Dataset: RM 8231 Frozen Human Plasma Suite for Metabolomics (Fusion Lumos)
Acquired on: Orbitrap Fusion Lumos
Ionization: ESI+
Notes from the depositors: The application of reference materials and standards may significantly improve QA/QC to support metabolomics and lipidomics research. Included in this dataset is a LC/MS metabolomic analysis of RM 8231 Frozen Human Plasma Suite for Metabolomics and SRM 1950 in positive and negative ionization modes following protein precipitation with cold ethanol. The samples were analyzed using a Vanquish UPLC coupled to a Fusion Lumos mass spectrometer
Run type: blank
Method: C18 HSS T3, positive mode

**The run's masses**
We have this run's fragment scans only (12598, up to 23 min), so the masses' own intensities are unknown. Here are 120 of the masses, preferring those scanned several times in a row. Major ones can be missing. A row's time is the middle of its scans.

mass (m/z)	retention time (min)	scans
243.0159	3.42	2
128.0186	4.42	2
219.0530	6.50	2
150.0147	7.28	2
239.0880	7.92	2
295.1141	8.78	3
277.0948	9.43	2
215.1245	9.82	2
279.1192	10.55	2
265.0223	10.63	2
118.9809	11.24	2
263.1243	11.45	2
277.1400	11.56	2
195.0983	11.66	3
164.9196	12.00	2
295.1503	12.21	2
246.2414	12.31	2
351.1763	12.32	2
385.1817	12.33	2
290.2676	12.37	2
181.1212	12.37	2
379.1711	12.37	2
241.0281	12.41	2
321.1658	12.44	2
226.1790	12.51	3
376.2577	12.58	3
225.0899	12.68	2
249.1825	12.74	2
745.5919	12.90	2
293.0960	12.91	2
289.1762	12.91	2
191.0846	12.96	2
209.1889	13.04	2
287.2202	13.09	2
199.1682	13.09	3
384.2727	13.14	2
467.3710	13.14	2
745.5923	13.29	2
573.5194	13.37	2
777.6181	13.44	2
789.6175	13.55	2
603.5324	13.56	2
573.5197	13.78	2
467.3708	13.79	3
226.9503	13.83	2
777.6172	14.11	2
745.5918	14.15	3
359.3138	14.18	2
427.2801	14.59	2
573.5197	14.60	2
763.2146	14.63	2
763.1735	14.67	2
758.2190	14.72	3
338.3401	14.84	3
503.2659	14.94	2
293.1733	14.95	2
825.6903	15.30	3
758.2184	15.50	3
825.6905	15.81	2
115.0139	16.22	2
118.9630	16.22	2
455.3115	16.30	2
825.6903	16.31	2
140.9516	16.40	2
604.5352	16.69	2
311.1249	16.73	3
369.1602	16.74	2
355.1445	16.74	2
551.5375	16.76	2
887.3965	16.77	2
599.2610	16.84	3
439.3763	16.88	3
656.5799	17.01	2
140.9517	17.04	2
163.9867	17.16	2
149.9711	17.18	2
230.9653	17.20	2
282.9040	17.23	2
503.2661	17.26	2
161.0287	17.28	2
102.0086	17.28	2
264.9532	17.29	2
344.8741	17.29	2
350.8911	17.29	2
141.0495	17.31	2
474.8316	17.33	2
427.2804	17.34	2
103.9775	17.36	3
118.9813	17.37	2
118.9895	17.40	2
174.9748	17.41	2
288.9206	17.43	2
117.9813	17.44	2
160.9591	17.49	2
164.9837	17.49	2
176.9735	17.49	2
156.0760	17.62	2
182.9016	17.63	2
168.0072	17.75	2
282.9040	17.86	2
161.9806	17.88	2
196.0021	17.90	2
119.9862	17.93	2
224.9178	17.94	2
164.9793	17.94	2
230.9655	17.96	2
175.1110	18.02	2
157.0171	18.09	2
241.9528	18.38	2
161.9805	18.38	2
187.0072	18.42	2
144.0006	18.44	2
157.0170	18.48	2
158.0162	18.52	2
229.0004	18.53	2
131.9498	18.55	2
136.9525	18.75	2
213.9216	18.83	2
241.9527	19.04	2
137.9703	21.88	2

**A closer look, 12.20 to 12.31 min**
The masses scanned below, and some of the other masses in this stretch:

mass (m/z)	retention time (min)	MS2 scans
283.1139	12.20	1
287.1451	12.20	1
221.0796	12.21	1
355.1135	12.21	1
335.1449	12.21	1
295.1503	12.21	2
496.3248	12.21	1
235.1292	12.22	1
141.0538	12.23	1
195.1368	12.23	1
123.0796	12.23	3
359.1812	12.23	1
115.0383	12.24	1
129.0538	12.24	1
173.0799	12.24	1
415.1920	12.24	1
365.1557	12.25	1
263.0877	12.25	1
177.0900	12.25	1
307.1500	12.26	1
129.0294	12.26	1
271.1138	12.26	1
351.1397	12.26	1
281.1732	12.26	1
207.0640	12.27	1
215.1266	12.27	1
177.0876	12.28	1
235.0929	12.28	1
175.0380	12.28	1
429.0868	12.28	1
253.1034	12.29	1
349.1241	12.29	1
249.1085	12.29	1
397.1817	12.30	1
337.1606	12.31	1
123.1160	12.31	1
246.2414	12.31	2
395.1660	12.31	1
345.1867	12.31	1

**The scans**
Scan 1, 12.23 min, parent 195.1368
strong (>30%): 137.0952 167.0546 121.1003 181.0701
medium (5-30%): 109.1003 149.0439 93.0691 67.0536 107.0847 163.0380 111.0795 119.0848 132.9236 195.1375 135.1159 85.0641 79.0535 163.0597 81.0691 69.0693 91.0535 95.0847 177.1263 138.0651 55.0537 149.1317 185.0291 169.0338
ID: Ion formula C12H19O2+; adduct and structure open. Estimated probability 1.00.
Peaks: 195.1375 = C12H19O2+ (precursor); 177.1263 = C12H17O+ (H2O lost); 149.1317 = C11H17+ (CH2O2 lost); 137.0952 = C9H13O+ (C3H6O lost); 135.1159 = C10H15+ (C2H4O2 lost); 121.1003 = C9H13+ (C3H6O2 lost); 119.0848 = C9H11+ (C3H8O2 lost); 111.0795 = C7H11O+ (C5H8O lost); 109.1003 = C8H13+ (C4H6O2 lost); 107.0847 = C8H11+ (C4H8O2 lost); 95.0847 = C7H11+ (C5H8O2 lost); 93.0691 = C7H9+ (C5H10O2 lost); 91.0535 = C7H7+ (C5H12O2 lost); 85.0641 = C5H9O+ (C7H10O lost); 81.0691 = C6H9+ (C6H10O2 lost); 79.0535 = C6H7+ (C6H12O2 lost); 69.0693 = C5H9+ (C7H10O2 lost); 67.0536 = C5H7+ (C7H12O2 lost); 55.0537 = C4H7+ (C8H12O2 lost)

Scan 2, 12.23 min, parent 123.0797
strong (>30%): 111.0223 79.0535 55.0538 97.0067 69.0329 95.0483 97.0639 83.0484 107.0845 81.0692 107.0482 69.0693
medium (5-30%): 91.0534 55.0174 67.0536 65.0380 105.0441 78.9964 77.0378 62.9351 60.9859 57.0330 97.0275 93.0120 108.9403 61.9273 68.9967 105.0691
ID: Ion formula C8H11O+; adduct and structure open. Estimated probability 0.99.
Peaks: 107.0482 = C7H7O+ (CH4 lost); 105.0691 = C8H9+ (H2O lost); 97.0639 = C6H9O+ (C2H2 lost); 95.0483 = C6H7O+ (C2H4 lost); 91.0534 = C7H7+ (CH4O lost); 83.0484 = C5H7O+ (C3H4 lost); 81.0692 = C6H9+ (C2H2O lost); 79.0535 = C6H7+ (C2H4O lost); 77.0378 = C6H5+ (C2H6O lost); 69.0693 = C5H9+ (C3H2O lost); 69.0329 = C4H5O+ (C4H6 lost); 67.0536 = C5H7+ (C3H4O lost); 65.0380 = C5H5+ (C3H6O lost); 57.0330 = C3H5O+ (C5H6 lost); 55.0538 = C4H7+ (C4H4O lost); 55.0174 = C3H3O+ (C5H8 lost)

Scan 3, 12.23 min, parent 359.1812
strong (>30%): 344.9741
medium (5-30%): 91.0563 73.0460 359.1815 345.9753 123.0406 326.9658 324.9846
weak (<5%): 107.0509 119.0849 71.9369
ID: Best ion formula, uncertain: C19H28NaO5+. This ion alone may not settle the call. Some main peaks are unassigned, so the spectrum may be mixed.

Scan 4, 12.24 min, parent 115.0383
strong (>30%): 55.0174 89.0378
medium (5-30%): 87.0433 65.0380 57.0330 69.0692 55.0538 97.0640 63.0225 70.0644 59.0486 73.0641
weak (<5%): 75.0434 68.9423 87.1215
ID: Likely formula C5H6O3 ([M+H]+, ion C5H7O3+). Estimated probability 0.89.
Possible structures for C5H6O3 [M+H]+ (probability): CC1=C(O)C(=O)CO1, p=0.07; 2-methoxy-2H-furan-5-one, COC1C=CC(=O)O1, p=0.04; 3-methoxy-2(5h)-furanone, COC1=CCOC1=O, p=0.04; 4-Methoxy-2(5H)-furanone, COC1=CC(=O)OC1, p=0.04; other, p=0.81
Peaks: 87.0433 = C4H7O2+ (CO lost); 59.0486 = C3H7O+ (C2O2 lost); 57.0330 = C3H5O+ (C2H2O2 lost); 55.0174 = C3H3O+ (C2H4O2 lost)

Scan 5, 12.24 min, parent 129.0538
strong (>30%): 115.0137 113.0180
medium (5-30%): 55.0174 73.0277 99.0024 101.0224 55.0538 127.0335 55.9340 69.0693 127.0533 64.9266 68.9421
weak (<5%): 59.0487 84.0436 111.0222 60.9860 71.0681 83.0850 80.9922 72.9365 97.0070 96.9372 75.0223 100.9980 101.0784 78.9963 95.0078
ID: Best ion formula, uncertain: C6H9O3+.

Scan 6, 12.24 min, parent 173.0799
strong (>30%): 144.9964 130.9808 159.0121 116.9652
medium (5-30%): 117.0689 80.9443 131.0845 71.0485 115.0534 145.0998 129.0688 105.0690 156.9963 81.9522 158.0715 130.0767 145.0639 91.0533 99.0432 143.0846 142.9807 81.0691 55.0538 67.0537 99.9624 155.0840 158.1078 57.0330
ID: Best ion formula, uncertain: C8H13O4+. This spectrum alone may not be enough to confirm it. Some main peaks are unassigned, so the spectrum may be mixed.

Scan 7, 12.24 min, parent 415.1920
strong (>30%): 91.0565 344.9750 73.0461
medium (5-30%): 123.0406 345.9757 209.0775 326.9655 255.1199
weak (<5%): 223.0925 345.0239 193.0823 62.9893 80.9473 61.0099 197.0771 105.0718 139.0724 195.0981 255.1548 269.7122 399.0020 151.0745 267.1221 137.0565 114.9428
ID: Best ion formula, uncertain: C18H32NaO9+. This ion alone may not settle the call. Some main peaks are unassigned, so the spectrum may be mixed.

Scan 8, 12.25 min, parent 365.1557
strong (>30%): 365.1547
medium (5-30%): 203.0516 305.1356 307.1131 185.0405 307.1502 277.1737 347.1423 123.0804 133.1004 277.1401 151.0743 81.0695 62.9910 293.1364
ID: Best ion formula, uncertain: C17H26NaO7+. Estimated probability 0.64.
Peaks: 365.1547 = C17H26NaO7+ (precursor); 347.1423 = C17H24NaO6+ (H2O lost); 307.1131 = C14H20NaO6+ (C3H6O lost); 305.1356 = C17H21O5+; 293.1364 = C16H21O5+; 203.0516 = C6H12NaO6+ (C11H14O lost); 185.0405 = C6H10NaO5+ (C11H16O2 lost); 151.0743 = C9H11O2+; 133.1004 = C10H13+; 123.0804 = C8H11O+; 81.0695 = C6H9+

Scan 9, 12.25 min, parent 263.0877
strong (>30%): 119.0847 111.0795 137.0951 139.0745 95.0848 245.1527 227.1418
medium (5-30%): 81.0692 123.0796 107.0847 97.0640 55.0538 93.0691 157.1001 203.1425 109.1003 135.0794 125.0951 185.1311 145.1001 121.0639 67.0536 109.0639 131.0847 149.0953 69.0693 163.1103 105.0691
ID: Best ion formula, uncertain: C12H16NaO5+. Estimated probability 0.82.
Peaks: 149.0953 = C10H13O+ (C2H3NaO4 lost); 145.1001 = C11H13+ (CH3NaO5 lost); 139.0745 = C8H11O2+ (C4H5NaO3 lost); 137.0951 = C9H13O+ (C3H3NaO4 lost); 135.0794 = C9H11O+ (C3H5NaO4 lost); 131.0847 = C10H11+ (C2H5NaO5 lost); 125.0951 = C8H13O+ (C4H3NaO4 lost); 123.0796 = C8H11O+ (C4H5NaO4 lost); 121.0639 = C8H9O+ (C4H7NaO4 lost); 119.0847 = C9H11+ (C3H5NaO5 lost); 111.0795 = C7H11O+ (C5H5NaO4 lost); 109.1003 = C8H13+ (C4H3NaO5 lost); 109.0639 = C7H9O+ (C5H7NaO4 lost); 107.0847 = C8H11+ (C4H5NaO5 lost); 105.0691 = C8H9+ (C4H7NaO5 lost); 97.0640 = C6H9O+ (C6H7NaO4 lost); 95.0848 = C7H11+ (C5H5NaO5 lost); 93.0691 = C7H9+ (C5H7NaO5 lost); 81.0692 = C6H9+ (C6H7NaO5 lost); 69.0693 = C5H9+ (C7H7NaO5 lost); 67.0536 = C5H7+ (C7H9NaO5 lost); 55.0538 = C4H7+

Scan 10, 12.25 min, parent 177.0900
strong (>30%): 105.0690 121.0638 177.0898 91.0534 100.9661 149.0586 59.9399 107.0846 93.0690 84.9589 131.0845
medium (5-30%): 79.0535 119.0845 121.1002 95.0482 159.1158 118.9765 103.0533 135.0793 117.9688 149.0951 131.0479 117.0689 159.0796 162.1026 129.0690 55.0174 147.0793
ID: Ion formula C11H13O2+; adduct and structure open. Estimated probability 1.00.
Peaks: 177.0898 = C11H13O2+ (precursor); 159.0796 = C11H11O+ (H2O lost); 149.0951 = C10H13O+ (CO lost); 149.0586 = C9H9O2+ (C2H4 lost); 147.0793 = C10H11O+ (CH2O lost); 135.0793 = C9H11O+ (C2H2O lost); 131.0845 = C10H11+ (CH2O2 lost); 131.0479 = C9H7O+ (C2H6O lost); 129.0690 = C10H9+ (CH4O2 lost); 121.1002 = C9H13+ (C2O2 lost); 121.0638 = C8H9O+ (C3H4O lost); 119.0845 = C9H11+ (C2H2O2 lost); 117.0689 = C9H9+ (C2H4O2 lost); 107.0846 = C8H11+ (C3H2O2 lost); 105.0690 = C8H9+ (C3H4O2 lost); 103.0533 = C8H7+ (C3H6O2 lost); 95.0482 = C6H7O+ (C5H6O lost); 93.0690 = C7H9+ (C4H4O2 lost); 91.0534 = C7H7+ (C4H6O2 lost); 79.0535 = C6H7+ (C5H6O2 lost); 55.0174 = C3H3O+ (C8H10O lost)

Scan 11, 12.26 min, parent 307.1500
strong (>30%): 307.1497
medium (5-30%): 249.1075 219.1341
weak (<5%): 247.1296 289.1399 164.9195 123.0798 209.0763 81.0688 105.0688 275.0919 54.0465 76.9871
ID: Best ion formula, uncertain: C15H24NaO5+. Estimated probability 0.88.
Peaks: 307.1497 = C15H24NaO5+ (precursor); 289.1399 = C15H22NaO4+ (H2O lost); 249.1075 = C12H18NaO4+ (C3H6O lost); 247.1296 = C13H20NaO3+ (C2H4O2 lost); 219.1341 = C12H20NaO2+ (C3H4O3 lost); 209.0763 = C9H14NaO4+ (C6H10O lost); 123.0798 = C8H11O+ (C7H13NaO4 lost); 105.0688 = C8H9+; 81.0688 = C6H9+

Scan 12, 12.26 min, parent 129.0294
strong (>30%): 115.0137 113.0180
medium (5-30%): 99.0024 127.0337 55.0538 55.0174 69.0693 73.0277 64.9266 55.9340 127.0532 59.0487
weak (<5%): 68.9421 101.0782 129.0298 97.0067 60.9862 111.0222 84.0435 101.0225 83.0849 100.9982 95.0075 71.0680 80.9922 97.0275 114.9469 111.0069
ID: Likely magnesium adduct ion: MgC6H5N2+. Estimated probability 0.91.

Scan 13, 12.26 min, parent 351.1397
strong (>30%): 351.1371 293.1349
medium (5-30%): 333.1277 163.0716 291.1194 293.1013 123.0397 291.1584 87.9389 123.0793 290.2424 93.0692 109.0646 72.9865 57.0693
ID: Best ion formula, uncertain: C16H24NaO7+. Estimated probability 0.64.
Possible structures for C16H24O7 [M+Na]+ (probability): O=C(O)CC=CCC1C(O)CC(O)C1CCC(=O)CCC(=O)O, p=0.12; other, p=0.88
Peaks: 351.1371 = C16H24NaO7+ (precursor); 333.1277 = C16H22NaO6+ (H2O lost); 163.0716 = C8H12NaO2+ (C8H12O5 lost); 123.0793 = C8H11O+; 123.0397 = C5H8NaO2+; 109.0646 = C7H9O+; 93.0692 = C7H9+; 57.0693 = C4H9+

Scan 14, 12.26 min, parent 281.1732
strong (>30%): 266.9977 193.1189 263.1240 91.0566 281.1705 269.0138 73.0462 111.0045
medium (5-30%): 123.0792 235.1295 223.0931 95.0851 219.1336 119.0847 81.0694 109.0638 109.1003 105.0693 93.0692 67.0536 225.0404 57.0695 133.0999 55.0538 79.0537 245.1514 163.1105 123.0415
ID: Best ion formula, uncertain: C16H25O4+.

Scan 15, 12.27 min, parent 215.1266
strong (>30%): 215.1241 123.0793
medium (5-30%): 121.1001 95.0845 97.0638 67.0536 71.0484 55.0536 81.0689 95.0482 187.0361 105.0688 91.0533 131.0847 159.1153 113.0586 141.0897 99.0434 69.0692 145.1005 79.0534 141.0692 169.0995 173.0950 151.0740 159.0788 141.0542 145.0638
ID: Neutral losses: C6H10O4 to 69.0692. Ranked ion formulas (unconfirmed): C11H19O4+ 0.82. Assuming C11H19O4+: assigned ions: 151.0740 C9H11O2+, 145.0638 C10H9O+, 141.0897 C8H13O2+, 141.0542 C7H9O3+, 131.0847 C10H11+, 123.0793 C8H11O+, 121.1001 C9H13+, 113.0586 C6H9O2+, 105.0688 C8H9+, 99.0434 C5H7O2+, 97.0638 C6H9O+, 95.0845 C7H11+, 95.0482 C6H7O+, 91.0533 C7H7+, 81.0689 C6H9+, 79.0534 C6H7+, 71.0484 C4H7O+, 69.0692 C5H9+, 67.0536 C5H7+, 55.0536 C4H7+. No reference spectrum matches. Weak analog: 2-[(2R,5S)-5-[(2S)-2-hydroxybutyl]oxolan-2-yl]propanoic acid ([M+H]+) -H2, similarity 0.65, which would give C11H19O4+.

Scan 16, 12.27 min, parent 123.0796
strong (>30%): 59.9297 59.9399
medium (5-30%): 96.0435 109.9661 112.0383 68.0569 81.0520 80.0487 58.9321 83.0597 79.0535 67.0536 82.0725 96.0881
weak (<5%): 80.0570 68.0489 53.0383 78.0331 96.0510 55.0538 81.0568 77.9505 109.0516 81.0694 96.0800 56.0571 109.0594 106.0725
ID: Best ion formula, uncertain: C8H11O+. Some main peaks are unassigned, so the spectrum may be mixed.

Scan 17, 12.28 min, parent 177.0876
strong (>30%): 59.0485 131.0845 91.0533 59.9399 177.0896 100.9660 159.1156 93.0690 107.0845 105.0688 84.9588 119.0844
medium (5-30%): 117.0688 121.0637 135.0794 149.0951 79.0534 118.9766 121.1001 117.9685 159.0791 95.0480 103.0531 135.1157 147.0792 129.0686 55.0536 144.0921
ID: Ion formula C9H14NaO2+; adduct and structure open. This ion alone may not settle the call. Estimated probability 0.91.
Peaks: 135.0794 = C9H11O+; 121.0637 = C8H9O+; 119.0844 = C9H11+; 117.0688 = C9H9+; 107.0845 = C8H11+ (CH3NaO2 lost); 105.0688 = C8H9+; 103.0531 = C8H7+; 95.0480 = C6H7O+ (C3H7NaO lost); 93.0690 = C7H9+ (C2H5NaO2 lost); 91.0533 = C7H7+; 79.0534 = C6H7+ (C3H7NaO2 lost); 59.0485 = C3H7O+ (C6H7NaO lost); 55.0536 = C4H7+ (C5H7NaO2 lost)

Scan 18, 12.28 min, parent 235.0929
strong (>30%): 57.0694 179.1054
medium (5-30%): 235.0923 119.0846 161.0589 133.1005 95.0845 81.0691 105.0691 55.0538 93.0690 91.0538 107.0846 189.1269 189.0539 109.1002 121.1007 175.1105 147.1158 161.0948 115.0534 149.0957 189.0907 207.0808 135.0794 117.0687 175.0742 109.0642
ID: Best ion formula, uncertain: C11H16NaO4+. Estimated probability 0.54.
Peaks: 235.0923 = C11H16NaO4+ (precursor); 175.0742 = C11H11O2+; 161.0948 = C11H13O+; 161.0589 = C10H9O2+; 149.0957 = C10H13O+ (CH3NaO3 lost); 135.0794 = C9H11O+ (C2H5NaO3 lost); 133.1005 = C10H13+ (CH3NaO4 lost); 121.1007 = C9H13+ (C2H3NaO4 lost); 119.0846 = C9H11+ (C2H5NaO4 lost); 117.0687 = C9H9+; 115.0534 = C9H7+; 109.1002 = C8H13+ (C3H3NaO4 lost); 109.0642 = C7H9O+ (C4H7NaO3 lost); 107.0846 = C8H11+ (C3H5NaO4 lost); 105.0691 = C8H9+ (C3H7NaO4 lost); 95.0845 = C7H11+ (C4H5NaO4 lost); 93.0690 = C7H9+ (C4H7NaO4 lost); 91.0538 = C7H7+ (C4H9NaO4 lost); 81.0691 = C6H9+ (C5H7NaO4 lost); 57.0694 = C4H9+ (C7H7NaO4 lost); 55.0538 = C4H7+ (C7H9NaO4 lost)

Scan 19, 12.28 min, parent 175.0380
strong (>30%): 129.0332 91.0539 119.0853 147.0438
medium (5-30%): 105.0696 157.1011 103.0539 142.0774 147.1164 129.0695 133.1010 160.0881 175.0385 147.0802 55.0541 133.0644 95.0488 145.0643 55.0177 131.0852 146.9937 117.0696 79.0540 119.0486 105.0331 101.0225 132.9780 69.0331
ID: Likely formula C10H6O3 ([M+H]+, ion C10H7O3+).

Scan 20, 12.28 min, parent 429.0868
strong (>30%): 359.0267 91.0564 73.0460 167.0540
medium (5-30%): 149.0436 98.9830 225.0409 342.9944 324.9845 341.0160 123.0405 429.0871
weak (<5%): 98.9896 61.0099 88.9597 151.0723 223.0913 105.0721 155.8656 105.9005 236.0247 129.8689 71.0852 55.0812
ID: Reads as siloxane background ion. Estimated probability 0.95.

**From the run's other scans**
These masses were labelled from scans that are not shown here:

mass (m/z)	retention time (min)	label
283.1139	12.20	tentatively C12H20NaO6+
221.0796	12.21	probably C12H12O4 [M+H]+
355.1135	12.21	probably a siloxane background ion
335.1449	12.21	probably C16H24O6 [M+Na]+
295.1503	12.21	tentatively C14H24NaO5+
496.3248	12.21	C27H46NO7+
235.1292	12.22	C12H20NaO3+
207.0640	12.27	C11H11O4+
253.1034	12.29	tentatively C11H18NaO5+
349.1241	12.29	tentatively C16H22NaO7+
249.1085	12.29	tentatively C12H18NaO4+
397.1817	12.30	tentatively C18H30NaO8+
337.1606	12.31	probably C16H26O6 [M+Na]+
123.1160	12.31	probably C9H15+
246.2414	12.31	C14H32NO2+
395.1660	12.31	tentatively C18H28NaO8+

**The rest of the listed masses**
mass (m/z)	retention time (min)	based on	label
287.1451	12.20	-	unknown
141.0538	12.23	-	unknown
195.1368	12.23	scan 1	C12H19O2+
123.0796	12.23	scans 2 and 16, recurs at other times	C8H11O+ (perhaps background, or a peak's tail)
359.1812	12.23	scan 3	tentatively C19H28NaO5+ (the spectrum may be mixed)
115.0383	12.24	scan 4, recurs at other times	probably C5H6O3 [M+H]+ (perhaps background, or a peak's tail)
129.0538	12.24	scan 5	tentatively C6H9O3+
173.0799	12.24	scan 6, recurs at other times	tentatively C8H13O4+ (the spectrum may be mixed) (perhaps background, or a peak's tail)
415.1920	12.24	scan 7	tentatively C18H32NaO9+ (the spectrum may be mixed)
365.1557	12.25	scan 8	tentatively C17H26NaO7+
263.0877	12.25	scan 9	tentatively C12H16NaO5+
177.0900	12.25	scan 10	C11H13O2+
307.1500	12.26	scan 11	tentatively C15H24NaO5+
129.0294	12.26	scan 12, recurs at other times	probably a magnesium adduct ion (perhaps background, or a peak's tail)
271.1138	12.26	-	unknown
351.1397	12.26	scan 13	tentatively C16H24NaO7+
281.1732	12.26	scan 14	tentatively C16H25O4+
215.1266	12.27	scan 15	unknown
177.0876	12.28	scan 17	probably C9H14NaO2+
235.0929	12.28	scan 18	tentatively C11H16NaO4+
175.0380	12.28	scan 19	probably C10H6O3 [M+H]+
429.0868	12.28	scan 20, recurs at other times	probably a siloxane background ion (perhaps background, or a peak's tail)
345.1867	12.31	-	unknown